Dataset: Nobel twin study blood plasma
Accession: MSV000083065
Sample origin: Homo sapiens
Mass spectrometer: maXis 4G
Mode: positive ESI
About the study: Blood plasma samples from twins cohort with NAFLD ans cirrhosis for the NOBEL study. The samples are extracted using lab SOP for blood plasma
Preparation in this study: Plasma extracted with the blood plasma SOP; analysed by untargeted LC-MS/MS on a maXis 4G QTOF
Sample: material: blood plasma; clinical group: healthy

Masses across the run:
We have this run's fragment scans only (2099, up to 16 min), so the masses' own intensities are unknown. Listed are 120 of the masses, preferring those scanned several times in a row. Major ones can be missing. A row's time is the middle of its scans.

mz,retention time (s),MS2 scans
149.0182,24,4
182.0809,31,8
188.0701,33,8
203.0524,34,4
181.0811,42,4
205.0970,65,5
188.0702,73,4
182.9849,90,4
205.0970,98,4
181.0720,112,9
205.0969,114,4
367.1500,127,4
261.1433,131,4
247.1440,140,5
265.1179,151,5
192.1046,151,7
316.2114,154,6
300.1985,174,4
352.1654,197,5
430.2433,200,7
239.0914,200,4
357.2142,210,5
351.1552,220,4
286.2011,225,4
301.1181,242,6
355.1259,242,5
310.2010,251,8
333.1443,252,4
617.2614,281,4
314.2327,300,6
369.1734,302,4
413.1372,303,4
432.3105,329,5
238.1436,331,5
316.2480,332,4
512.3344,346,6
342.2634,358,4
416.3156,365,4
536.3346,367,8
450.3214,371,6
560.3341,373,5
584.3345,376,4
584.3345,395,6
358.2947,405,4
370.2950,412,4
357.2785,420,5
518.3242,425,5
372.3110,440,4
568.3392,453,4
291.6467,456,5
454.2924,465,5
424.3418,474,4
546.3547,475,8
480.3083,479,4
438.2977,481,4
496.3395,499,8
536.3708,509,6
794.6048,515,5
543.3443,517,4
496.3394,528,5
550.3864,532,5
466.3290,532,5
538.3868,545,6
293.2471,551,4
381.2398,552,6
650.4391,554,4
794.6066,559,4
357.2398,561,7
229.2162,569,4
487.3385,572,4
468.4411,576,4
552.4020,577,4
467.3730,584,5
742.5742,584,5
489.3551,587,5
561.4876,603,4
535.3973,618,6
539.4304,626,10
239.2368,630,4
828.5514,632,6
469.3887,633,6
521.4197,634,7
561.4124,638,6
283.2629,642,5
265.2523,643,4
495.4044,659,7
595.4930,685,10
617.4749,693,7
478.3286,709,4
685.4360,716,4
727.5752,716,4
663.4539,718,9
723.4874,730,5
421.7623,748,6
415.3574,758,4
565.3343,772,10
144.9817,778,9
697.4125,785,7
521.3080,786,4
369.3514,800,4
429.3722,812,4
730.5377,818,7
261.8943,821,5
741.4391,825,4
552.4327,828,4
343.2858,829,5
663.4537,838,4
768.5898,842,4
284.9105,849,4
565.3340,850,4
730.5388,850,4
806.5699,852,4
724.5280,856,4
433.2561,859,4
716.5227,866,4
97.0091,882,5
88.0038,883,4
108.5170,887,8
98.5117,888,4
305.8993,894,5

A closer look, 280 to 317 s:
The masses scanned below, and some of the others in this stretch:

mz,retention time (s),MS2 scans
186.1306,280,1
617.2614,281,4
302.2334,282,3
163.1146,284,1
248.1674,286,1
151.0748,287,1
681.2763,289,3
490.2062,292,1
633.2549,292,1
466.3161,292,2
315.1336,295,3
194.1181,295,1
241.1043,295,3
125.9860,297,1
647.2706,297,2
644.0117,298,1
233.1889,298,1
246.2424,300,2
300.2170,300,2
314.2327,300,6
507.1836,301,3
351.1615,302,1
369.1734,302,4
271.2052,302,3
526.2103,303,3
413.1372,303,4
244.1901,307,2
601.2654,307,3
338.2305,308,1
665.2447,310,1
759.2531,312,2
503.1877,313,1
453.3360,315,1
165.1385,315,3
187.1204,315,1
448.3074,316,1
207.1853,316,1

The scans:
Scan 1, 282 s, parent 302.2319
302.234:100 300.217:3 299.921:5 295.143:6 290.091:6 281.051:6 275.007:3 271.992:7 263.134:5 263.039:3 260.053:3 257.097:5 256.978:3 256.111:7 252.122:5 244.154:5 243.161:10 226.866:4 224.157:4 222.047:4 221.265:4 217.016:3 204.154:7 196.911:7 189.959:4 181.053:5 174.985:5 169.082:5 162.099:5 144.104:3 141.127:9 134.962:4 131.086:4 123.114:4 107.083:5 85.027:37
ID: By mass alone: 141.127 C9H17O+. No formula scored well. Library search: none.

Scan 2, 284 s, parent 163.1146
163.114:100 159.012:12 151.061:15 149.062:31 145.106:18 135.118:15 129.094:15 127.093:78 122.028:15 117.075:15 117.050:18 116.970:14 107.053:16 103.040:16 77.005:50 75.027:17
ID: Best ion formula, uncertain: C8H19OS+. This scan alone may not settle the call.

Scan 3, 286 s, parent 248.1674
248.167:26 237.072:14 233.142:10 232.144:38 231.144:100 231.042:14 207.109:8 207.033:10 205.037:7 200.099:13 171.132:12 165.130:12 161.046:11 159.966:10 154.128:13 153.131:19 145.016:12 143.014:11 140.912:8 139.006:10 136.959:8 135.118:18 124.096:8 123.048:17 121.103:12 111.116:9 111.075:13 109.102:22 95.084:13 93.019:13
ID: Best ion formula, uncertain: C12H26NO2S+. This scan alone may not settle the call.

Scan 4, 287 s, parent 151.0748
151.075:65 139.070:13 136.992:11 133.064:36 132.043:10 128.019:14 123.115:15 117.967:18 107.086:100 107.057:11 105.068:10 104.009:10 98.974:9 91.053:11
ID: C9H11O2+; most likely C9H10O2 as [M+H]+. No structure assigned.
Peak formulas, by exact mass: m/z 151.075 C9H11O2+ (precursor); m/z 133.064 C9H9O+; m/z 107.086 C8H11+; m/z 91.053 C7H7+

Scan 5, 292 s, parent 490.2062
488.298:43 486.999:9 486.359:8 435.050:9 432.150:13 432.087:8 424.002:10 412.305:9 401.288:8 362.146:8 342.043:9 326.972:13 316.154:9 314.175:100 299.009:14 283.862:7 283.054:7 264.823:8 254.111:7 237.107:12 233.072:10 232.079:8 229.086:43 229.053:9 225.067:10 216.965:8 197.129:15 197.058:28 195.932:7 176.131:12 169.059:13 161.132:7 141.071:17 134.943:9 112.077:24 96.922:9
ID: Best ion formula, uncertain: C25H32NO9+. This scan alone may not settle the call.

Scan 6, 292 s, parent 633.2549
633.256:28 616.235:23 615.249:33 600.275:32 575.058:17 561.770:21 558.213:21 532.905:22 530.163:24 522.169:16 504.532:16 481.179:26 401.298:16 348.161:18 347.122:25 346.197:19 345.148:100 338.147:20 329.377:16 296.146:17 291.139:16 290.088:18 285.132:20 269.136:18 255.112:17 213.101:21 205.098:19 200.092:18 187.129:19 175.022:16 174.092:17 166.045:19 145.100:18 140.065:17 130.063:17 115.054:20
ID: By mass alone: 145.100 C11H13+, 115.054 C9H7+. No formula scored well. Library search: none.

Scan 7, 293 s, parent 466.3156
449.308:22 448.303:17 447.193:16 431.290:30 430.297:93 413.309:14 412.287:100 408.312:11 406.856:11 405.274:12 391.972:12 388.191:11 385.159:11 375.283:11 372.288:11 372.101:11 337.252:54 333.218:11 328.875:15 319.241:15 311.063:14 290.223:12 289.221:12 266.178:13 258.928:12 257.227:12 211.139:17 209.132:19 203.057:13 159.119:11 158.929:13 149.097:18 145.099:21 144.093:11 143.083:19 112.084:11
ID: The ion is C26H44NO6+.

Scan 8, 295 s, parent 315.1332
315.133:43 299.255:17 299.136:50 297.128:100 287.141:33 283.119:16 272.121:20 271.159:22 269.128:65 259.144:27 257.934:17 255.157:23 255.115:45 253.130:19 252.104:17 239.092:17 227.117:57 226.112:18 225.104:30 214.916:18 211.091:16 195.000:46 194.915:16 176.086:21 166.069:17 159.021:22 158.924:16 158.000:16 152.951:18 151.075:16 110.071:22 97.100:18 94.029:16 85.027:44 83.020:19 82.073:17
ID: Best ion formula, uncertain: C17H19N2O4+.

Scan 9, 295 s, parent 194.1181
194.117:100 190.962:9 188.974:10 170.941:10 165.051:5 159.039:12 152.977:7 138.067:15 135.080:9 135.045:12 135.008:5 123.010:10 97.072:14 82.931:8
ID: Best ion formula, uncertain: C11H16NO2+. This scan alone may not settle the call.

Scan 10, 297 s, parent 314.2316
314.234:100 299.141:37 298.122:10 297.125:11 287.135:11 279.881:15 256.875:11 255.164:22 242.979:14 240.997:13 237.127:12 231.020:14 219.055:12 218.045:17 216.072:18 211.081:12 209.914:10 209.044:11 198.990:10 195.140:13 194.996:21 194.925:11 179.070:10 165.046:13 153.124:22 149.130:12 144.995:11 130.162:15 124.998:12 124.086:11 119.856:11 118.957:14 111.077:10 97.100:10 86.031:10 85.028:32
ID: By mass alone: 124.086 C6H10N3+, 85.028 C4H5O2+. No formula scored well. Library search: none.

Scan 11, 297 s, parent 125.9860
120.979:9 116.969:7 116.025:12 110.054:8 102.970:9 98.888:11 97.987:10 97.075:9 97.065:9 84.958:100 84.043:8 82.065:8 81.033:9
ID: Likely inorganic or metal-containing ion.

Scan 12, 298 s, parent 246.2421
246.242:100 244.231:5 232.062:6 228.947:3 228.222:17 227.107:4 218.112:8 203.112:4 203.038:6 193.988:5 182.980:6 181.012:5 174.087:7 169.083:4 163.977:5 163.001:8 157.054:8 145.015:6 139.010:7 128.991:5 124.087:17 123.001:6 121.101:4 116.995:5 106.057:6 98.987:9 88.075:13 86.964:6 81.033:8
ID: Best ion formula, uncertain: C14H32NO2+. This scan alone may not settle the call.

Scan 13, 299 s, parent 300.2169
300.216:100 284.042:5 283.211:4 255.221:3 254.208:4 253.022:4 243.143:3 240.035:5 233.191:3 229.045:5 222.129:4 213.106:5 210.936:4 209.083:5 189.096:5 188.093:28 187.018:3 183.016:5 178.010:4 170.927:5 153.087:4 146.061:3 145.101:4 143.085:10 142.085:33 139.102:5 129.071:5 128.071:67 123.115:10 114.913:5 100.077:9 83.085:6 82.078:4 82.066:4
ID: C16H30NO4+; most likely C16H29NO4 as [M+H]+. No structure assigned.

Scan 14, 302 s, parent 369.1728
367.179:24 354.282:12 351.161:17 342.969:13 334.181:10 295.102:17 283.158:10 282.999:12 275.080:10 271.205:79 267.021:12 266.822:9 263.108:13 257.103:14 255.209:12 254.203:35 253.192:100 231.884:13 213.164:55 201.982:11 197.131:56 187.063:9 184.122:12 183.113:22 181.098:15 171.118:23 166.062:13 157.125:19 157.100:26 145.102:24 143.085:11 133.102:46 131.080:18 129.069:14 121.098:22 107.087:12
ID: The ion is C19H29O5S+.

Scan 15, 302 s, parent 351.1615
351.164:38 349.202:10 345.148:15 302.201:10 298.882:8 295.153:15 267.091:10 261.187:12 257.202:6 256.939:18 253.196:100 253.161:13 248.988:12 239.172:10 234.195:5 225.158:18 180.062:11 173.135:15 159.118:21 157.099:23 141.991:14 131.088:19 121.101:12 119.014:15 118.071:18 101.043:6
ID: Best ion formula, uncertain: C19H27O4S+.

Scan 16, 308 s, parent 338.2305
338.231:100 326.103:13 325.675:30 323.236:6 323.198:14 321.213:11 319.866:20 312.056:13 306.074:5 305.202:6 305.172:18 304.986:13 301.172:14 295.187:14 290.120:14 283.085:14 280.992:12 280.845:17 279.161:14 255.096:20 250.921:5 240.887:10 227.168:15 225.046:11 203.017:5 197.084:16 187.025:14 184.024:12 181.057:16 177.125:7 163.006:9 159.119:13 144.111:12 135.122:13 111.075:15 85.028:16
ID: Best ion formula, uncertain: C17H33NNaO4+. This ion alone may not settle the call. Some main peaks are unassigned, so the spectrum may be mixed.

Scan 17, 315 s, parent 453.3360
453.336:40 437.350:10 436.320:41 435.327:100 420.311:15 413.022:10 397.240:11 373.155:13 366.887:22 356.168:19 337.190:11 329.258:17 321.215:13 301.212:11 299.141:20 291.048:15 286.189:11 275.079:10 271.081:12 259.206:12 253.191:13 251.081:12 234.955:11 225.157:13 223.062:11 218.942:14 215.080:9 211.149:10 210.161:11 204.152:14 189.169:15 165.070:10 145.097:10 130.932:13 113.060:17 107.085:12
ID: By mass alone: 145.097 C6H13N2O2+, 107.085 C8H11+. No formula scored well. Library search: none.

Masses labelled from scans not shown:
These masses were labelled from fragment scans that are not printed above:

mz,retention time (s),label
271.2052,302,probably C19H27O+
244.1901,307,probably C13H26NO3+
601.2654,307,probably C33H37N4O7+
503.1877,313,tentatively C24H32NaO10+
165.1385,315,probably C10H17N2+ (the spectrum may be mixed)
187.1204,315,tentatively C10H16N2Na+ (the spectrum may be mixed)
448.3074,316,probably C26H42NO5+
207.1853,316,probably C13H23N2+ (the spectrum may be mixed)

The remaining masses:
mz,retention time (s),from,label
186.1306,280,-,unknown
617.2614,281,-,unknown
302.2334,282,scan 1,unknown
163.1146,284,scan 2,tentatively C8H19OS+
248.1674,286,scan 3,tentatively C12H26NO2S+
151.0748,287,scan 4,probably C9H10O2 [M+H]+
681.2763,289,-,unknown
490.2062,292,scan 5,tentatively C25H32NO9+
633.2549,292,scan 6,unknown
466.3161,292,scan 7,probably C26H44NO6+
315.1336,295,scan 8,tentatively C17H19N2O4+
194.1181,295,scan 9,tentatively C11H16NO2+
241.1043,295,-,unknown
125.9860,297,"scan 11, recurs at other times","probably an inorganic or metal-containing ion (perhaps background, or a peak's tail)"
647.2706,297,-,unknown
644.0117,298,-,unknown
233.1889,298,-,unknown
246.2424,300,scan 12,tentatively C14H32NO2+
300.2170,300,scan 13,probably C16H29NO4 [M+H]+
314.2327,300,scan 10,unknown
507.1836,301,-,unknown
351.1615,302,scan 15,tentatively C19H27O4S+
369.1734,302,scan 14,probably C19H29O5S+
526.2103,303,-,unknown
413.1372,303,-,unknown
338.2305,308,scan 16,tentatively C17H33NNaO4+ (the spectrum may be mixed)
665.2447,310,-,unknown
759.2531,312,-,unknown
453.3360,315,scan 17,unknown